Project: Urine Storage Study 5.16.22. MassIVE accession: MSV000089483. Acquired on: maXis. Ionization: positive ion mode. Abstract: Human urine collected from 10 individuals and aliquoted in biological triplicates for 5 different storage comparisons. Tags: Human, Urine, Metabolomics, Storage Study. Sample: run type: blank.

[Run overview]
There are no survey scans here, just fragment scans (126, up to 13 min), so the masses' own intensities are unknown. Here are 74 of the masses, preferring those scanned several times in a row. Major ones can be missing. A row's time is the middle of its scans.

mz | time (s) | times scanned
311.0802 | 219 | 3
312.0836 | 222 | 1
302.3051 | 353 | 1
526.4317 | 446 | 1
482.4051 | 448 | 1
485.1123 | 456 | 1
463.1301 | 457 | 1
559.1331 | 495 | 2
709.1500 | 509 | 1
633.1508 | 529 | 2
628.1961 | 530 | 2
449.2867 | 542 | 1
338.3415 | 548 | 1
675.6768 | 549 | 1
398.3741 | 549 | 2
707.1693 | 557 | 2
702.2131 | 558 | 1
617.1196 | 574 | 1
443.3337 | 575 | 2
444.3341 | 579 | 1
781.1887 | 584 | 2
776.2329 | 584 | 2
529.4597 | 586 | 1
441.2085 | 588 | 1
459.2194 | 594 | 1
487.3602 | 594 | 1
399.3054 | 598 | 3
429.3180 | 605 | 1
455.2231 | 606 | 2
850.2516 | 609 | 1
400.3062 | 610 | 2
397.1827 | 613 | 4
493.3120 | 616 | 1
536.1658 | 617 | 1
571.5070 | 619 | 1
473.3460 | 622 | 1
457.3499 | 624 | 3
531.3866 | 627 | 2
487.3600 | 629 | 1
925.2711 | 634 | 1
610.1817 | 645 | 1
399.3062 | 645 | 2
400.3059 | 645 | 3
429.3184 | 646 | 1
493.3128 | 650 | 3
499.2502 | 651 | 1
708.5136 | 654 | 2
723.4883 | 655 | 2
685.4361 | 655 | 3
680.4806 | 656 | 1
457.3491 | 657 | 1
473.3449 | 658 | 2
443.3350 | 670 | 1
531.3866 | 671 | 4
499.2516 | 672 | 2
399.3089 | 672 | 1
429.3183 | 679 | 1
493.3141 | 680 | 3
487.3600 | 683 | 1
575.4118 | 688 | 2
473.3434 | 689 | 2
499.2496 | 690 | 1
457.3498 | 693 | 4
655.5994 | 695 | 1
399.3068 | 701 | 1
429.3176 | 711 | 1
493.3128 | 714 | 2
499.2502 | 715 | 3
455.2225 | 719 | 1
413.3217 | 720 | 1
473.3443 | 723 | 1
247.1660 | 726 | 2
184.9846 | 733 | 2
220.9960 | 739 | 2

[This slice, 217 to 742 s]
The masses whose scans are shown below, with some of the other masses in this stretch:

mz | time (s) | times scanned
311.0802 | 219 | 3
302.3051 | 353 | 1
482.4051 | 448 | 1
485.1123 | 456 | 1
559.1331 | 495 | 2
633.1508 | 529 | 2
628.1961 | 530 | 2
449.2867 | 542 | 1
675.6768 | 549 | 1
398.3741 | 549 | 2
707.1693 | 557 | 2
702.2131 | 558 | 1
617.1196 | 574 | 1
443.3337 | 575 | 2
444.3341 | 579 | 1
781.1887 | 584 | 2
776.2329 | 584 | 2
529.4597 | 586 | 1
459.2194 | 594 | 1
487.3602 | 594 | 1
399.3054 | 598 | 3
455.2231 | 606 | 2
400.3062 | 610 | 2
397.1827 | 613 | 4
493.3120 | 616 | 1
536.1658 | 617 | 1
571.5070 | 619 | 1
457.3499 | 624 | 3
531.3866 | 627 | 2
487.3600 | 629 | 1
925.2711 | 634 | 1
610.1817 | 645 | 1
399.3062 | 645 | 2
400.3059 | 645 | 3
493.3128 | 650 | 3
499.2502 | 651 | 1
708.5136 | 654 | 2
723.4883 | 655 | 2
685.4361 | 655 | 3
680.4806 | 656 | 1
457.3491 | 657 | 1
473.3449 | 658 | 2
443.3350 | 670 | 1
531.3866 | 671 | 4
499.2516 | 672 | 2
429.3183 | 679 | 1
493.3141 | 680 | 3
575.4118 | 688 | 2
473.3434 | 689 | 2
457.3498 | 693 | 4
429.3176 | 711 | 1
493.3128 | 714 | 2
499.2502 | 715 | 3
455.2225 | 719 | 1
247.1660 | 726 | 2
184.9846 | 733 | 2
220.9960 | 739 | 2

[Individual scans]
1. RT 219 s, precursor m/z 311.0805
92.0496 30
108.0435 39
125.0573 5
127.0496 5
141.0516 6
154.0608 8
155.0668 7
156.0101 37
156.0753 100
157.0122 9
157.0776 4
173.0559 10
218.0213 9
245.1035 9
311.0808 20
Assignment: Likely Sulfadimethoxine, COc1cc(NS(=O)(=O)c2ccc(N)cc2)nc(OC)n1 (C12H14N4O4S, [M+H]+). Class: Benzene and substituted derivatives.
Fragment ions: 311.0808 C12H15N4O4S+ precursor | 245.1035 C12H13N4O2+ loss of H2O2S | 218.0213 C6H8N3O4S+ from *S(=O)(=O)Nc1cc(OC)nc(OC)n1 | 173.0559 C6H9N2O4+ | 156.0753 C6H10N3O2+ from *Nc1cc(OC)nc(OC)n1 | 156.0101 C6H6NO2S+ from *S(=O)(=O)c1ccc(N)cc1 | 154.0608 C6H8N3O2+ from *Nc1cc(OC)nc(OC)n1 | 127.0496 C5H7N2O2+ | 108.0435 C6H6NO+ | 92.0496 C6H6N+ from *c1ccc(N)cc1
Chance of each structure for C12H14N4O4S [M+H]+: 0.79 Sulfadimethoxine, COc1cc(NS(=O)(=O)c2ccc(N)cc2)nc(OC)n1 | 0.09 sulphamoprine, COc1cc(OC)nc(NS(=O)(=O)c2ccc(N)cc2)n1 | 0.05 Sulfadoxine, COc1ncnc(NS(=O)(=O)c2ccc(N)cc2)c1OC | 0.07 not listed

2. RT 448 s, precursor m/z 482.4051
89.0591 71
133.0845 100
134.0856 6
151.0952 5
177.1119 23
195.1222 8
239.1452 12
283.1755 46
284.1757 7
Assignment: Ion C25H56NO7+, likely [M+NH4]+ of C25H52O7; structure open. Class: Organooxygen compounds.
Fragment ions: 283.1755 C12H27O7+ | 195.1222 C8H19O5+ | 151.0952 C6H15O4+
Chance of each structure for C25H52O7 [M+NH4]+: 0.27 CCCCCCCCCCCCCOCCOCCOCCOCCOCCOCCO | 0.08 CCCCCCCCCCCC(C)OCCOCCOCCOCCOCCOCCO (in silico) | 0.65 not listed

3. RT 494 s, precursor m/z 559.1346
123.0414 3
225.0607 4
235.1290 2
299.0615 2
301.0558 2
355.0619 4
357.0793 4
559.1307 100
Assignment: Likely siloxane background ion. A better scan would help confirm this.

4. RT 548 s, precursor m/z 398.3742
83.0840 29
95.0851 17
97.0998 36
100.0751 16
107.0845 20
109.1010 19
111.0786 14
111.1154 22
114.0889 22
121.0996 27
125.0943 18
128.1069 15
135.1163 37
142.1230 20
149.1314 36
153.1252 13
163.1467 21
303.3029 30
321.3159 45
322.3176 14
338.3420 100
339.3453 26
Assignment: By mass alone: 135.1163 C10H15+, 111.1154 C8H15+, 109.1010 C8H13+, 97.0998 C7H13+, 95.0851 C7H11+, 83.0840 C6H11+. Formula candidates: C23H48N3O2+, score 0.22. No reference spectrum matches.

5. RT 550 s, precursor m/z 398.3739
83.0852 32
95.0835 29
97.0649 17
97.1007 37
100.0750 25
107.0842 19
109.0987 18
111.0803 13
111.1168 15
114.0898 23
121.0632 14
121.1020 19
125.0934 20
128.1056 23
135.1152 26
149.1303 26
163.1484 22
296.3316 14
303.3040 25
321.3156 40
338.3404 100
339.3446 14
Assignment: By mass alone: 163.1484 C12H19+, 121.1020 C9H13+, 111.1168 C8H15+, 97.1007 C7H13+, 83.0852 C6H11+. Formula candidates: C23H48N3O2+, score 0.21. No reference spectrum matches.

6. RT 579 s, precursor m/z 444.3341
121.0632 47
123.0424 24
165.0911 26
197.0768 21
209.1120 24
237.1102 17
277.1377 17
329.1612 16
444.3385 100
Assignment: Ion C24H46NO6+, likely [M+NH4]+ of C24H42O6; structure open. A better scan would help confirm this.
Fragment ions: 237.1102 C13H17O4+ | 165.0911 C10H13O2+ | 121.0632 C8H9O+
Chance of each structure for C24H42O6 [M+NH4]+: 0.22 CC(C)(C)CC(C)(C)c1ccc(OCCOCCOCCOCCOCCO)cc1 | 0.03 CCCCCCCCc1ccc(OCCOCCOCCOCCOCCO)cc1 | 0.75 not listed

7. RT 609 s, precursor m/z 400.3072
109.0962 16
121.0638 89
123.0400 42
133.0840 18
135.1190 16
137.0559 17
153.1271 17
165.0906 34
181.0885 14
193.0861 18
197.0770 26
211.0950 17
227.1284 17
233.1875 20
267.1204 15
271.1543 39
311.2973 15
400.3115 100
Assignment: [M+NH4]+ of C22H38O5; best candidate, uncertain: Triton X-45(n=4), CC(C)(C)CC(C)(C)c1ccc(OCCOCCOCCOCCO)cc1.
Fragment ions: 271.1543 C14H23O5+ | 227.1284 C12H19O4+ | 211.0950 C11H15O4+ | 193.0861 C11H13O3+ | 165.0906 C10H13O2+ | 153.1271 C10H17O+ | 121.0638 C8H9O+
Chance of each structure for C22H38O5 [M+NH4]+: 0.63 Triton X-45(n=4), CC(C)(C)CC(C)(C)c1ccc(OCCOCCOCCOCCO)cc1 | 0.37 not listed

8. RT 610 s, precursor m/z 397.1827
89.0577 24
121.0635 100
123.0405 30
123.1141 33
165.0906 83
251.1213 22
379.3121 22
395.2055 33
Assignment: [M+H]+ of C21H26F2O5; best candidate, uncertain: CC12C=CC(=O)C=C1C(F)CC1C3CCC(O)(C(=O)CO)C3(C)CC(O)C12F.
Fragment ions: 121.0635 C8H9O+

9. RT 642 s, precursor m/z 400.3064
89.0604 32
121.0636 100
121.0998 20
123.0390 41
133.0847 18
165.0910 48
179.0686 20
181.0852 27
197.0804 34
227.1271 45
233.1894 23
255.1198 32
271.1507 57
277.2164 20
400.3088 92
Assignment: [M+NH4]+ of C22H38O5; best candidate, uncertain: Triton X-45(n=4), CC(C)(C)CC(C)(C)c1ccc(OCCOCCOCCOCCO)cc1.
Fragment ions: 400.3088 C22H42NO5+ precursor | 227.1271 C12H19O4+ | 197.0804 C10H13O4+ | 181.0852 C10H13O3+ | 179.0686 C10H11O3+ | 165.0910 C10H13O2+ | 121.0998 C9H13+ | 121.0636 C8H9O+
Chance of each structure for C22H38O5 [M+NH4]+: 0.65 Triton X-45(n=4), CC(C)(C)CC(C)(C)c1ccc(OCCOCCOCCOCCO)cc1 | 0.35 not listed

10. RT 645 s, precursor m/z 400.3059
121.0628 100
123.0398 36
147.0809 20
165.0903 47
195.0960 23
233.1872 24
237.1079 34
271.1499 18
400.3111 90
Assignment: The ion is C22H42NO5+. A better scan would help confirm this.

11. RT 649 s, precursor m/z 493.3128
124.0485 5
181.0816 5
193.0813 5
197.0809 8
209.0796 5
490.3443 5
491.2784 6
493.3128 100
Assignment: Tentative composition C26H46NaO7+. A better scan would help confirm this.
Fragment ions: 493.3128 C26H46NaO7+ precursor | 197.0809 C10H13O4+ | 193.0813 C9H14NaO3+ | 181.0816 C8H14NaO3+

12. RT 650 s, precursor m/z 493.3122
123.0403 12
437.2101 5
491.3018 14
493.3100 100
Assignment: Tentative composition C26H46NaO7+. A better scan would help confirm this.

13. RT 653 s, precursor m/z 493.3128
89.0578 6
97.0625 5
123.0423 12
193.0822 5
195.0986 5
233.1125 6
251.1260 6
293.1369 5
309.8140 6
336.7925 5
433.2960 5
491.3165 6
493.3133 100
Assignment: Tentative composition C26H46NaO7+. A better scan would help confirm this.
Fragment ions: 493.3133 C26H46NaO7+ precursor | 433.2960 C26H41O5+ | 293.1369 C14H22NaO5+ | 233.1125 C12H18NaO3+ | 195.0986 C9H16NaO3+ | 193.0822 C9H14NaO3+ | 97.0625 C4H10NaO+

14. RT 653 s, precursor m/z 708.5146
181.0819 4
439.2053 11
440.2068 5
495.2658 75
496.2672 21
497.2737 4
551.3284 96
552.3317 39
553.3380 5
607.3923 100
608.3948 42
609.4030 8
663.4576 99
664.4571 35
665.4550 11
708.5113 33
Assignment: Neutral losses: C2H7N to 663.4576. Formula candidates: C37H75NO9P+, score 0.24. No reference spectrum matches.

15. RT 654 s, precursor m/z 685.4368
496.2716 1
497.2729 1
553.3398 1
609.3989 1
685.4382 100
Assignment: Likely Tris(2,4-di-tert-butylphenyl)phosphate, CC(C)(C)c1ccc(OP(=O)(Oc2ccc(C(C)(C)C)cc2C(C)(C)C)Oc2ccc(C(C)(C)C)cc2C(C)(C)C)c(C(C)(C)C)c1 (C42H63O4P, [M+Na]+). Class: Organic phosphoric acids and derivatives. This ion alone may not settle the call.
Fragment ions: 685.4382 C42H63NaO4P+ precursor | 609.3989 C36H59NaO4P+ loss of C6H4

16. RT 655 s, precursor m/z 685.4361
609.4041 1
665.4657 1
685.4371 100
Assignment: Likely Tris(2,4-di-tert-butylphenyl)phosphate, CC(C)(C)c1ccc(OP(=O)(Oc2ccc(C(C)(C)C)cc2C(C)(C)C)Oc2ccc(C(C)(C)C)cc2C(C)(C)C)c(C(C)(C)C)c1 (C42H63O4P, [M+Na]+). Class: Organic phosphoric acids and derivatives. This ion alone may not settle the call.

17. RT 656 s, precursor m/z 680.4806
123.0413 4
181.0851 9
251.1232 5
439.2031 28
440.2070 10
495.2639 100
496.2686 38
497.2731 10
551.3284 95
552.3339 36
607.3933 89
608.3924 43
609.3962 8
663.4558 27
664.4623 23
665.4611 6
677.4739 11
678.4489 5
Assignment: Appears at about the same time as scan 15, and together they fit one molecule, C42H63O4P, as [M+Na]+ there and [M+NH4]+ here. Likely Tris(2,4-di-tert-butylphenyl)phosphate, CC(C)(C)c1ccc(OP(=O)(Oc2ccc(C(C)(C)C)cc2C(C)(C)C)Oc2ccc(C(C)(C)C)cc2C(C)(C)C)c(C(C)(C)C)c1 (C42H63O4P, [M+NH4]+). Class: Organic phosphoric acids and derivatives.
Fragment ions: 663.4558 C42H64O4P+ loss of NH3 | 607.3933 C38H56O4P+ loss of C4H11N | 551.3284 C34H48O4P+ | 495.2639 C30H40O4P+ | 439.2031 C26H32O4P+
Chance of each structure for C42H63O4P [M+NH4]+: 0.80 Tris(2,4-di-tert-butylphenyl)phosphate, CC(C)(C)c1ccc(OP(=O)(Oc2ccc(C(C)(C)C)cc2C(C)(C)C)Oc2ccc(C(C)(C)C)cc2C(C)(C)C)c(C(C)(C)C)c1 | 0.20 not listed

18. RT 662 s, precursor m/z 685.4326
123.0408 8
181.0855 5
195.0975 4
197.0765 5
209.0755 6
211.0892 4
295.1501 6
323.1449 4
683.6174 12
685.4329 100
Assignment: Tentative composition C42H63NaO4P+. This ion alone may not settle the call.

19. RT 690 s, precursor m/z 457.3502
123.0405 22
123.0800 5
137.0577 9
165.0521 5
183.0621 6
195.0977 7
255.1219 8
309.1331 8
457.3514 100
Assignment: Tentative composition C26H49O6+. A better scan would help confirm this.

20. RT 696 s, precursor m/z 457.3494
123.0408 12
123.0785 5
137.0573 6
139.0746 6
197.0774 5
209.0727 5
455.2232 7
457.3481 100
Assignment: Tentative composition C26H49O6+. A better scan would help confirm this.

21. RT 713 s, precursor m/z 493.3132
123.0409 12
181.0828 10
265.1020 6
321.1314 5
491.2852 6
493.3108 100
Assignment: Tentative composition C26H46NaO7+. A better scan would help confirm this.
Fragment ions: 493.3108 C26H46NaO7+ precursor | 321.1314 C15H22NaO6+ | 181.0828 C8H14NaO3+

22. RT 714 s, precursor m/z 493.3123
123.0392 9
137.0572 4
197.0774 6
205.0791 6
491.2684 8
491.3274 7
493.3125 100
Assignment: Tentative composition C26H46NaO7+. A better scan would help confirm this.

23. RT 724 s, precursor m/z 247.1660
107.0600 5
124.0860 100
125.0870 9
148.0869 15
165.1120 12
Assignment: Tentative composition C12H19N6+.
Fragment ions: 165.1120 C8H13N4+ loss of C4H6N2 | 148.0869 C8H10N3+ loss of C4H9N3 | 124.0860 C6H10N3+ | 107.0600 C6H7N2+

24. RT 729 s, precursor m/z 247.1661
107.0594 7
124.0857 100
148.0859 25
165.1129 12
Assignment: Tentative composition C12H19N6+.
Fragment ions: 165.1129 C8H13N4+ loss of C4H6N2 | 148.0859 C8H10N3+ loss of C4H9N3 | 124.0857 C6H10N3+ | 107.0594 C6H7N2+

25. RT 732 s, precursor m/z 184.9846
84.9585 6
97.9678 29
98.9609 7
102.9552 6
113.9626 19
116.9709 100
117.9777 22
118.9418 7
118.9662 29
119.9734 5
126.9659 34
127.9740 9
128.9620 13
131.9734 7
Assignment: Likely inorganic or metal-containing ion.

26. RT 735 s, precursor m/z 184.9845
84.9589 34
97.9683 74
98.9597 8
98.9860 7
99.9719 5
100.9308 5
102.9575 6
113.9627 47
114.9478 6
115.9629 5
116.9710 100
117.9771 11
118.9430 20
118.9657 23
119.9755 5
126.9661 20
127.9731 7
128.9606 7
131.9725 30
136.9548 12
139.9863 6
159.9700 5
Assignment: Likely inorganic or metal-containing ion.

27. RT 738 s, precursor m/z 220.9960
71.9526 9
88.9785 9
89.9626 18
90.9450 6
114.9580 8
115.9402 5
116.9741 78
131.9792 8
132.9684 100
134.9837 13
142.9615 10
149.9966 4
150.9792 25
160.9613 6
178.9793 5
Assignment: Likely inorganic or metal-containing ion.

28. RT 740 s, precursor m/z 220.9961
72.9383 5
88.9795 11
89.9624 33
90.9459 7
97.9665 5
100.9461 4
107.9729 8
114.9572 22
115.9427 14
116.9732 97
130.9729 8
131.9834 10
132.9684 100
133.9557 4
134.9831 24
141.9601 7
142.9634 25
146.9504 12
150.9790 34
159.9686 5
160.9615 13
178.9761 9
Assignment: Likely inorganic or metal-containing ion.

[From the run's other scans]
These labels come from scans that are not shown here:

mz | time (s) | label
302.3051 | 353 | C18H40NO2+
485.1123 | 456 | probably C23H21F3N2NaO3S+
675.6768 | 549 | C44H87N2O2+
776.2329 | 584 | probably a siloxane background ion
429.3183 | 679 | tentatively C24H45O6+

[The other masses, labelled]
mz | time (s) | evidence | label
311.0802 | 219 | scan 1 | likely Sulfadimethoxine, C12H14N4O4S [M+H]+, often an added standard
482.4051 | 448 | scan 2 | probably C25H52O7 [M+NH4]+
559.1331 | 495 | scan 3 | probably a siloxane background ion
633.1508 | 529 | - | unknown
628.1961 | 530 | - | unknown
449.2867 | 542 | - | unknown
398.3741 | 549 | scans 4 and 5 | unknown
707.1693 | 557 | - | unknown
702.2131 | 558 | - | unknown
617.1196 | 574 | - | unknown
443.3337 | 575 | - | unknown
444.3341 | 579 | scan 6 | probably C24H42O6 [M+NH4]+
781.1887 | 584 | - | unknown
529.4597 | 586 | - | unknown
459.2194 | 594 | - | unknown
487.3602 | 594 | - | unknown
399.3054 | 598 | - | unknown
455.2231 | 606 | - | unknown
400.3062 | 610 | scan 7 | tentatively Triton X-45(n=4), C22H38O5 [M+NH4]+, usually a lab contaminant
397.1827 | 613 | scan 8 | tentatively CC12C=CC(=O)C=C1C(F)CC1C3CCC(O)(C(=O)CO)C3(C)CC(O)C12F, C21H26F2O5 [M+H]+
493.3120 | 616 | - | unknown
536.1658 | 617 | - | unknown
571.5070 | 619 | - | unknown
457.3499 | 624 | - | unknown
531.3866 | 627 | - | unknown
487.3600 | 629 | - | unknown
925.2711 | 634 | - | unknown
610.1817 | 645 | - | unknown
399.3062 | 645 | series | likely an ethoxylated polymer, in a series with steps of C2H4O
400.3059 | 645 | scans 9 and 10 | tentatively Triton X-45(n=4), C22H38O5 [M+NH4]+, usually a lab contaminant
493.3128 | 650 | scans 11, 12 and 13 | tentatively C26H46NaO7+
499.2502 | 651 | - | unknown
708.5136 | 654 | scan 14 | unknown
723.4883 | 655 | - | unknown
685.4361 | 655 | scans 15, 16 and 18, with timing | probably [M+Na]+ of the molecule that gives 680.4806 (likely Tris(2,4-di-tert-butylphenyl)phosphate), usually a lab contaminant
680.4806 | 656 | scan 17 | likely Tris(2,4-di-tert-butylphenyl)phosphate, C42H63O4P [M+NH4]+, usually a lab contaminant
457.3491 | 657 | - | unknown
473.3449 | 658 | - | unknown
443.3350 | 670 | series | likely an ethoxylated polymer, in a series with steps of C2H4O
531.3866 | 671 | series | likely an ethoxylated polymer, in a series with steps of C2H4O
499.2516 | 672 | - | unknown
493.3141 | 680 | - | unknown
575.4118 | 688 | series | likely an ethoxylated polymer, in a series with steps of C2H4O
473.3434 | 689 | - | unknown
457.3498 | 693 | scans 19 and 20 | tentatively C26H49O6+
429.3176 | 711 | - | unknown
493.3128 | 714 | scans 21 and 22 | tentatively C26H46NaO7+
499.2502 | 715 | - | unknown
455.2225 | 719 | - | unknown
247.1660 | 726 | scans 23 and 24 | tentatively C12H19N6+
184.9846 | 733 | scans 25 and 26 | probably an inorganic or metal-containing ion
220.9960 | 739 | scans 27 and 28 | probably an inorganic or metal-containing ion

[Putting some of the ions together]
- At 656 s, 2 masses probably come from one molecule, likely Tris(2,4-di-tert-butylphenyl)phosphate (C42H63O4P), usually a lab contaminant: 680.4806 [M+NH4]+ and 685.4361 [M+Na]+.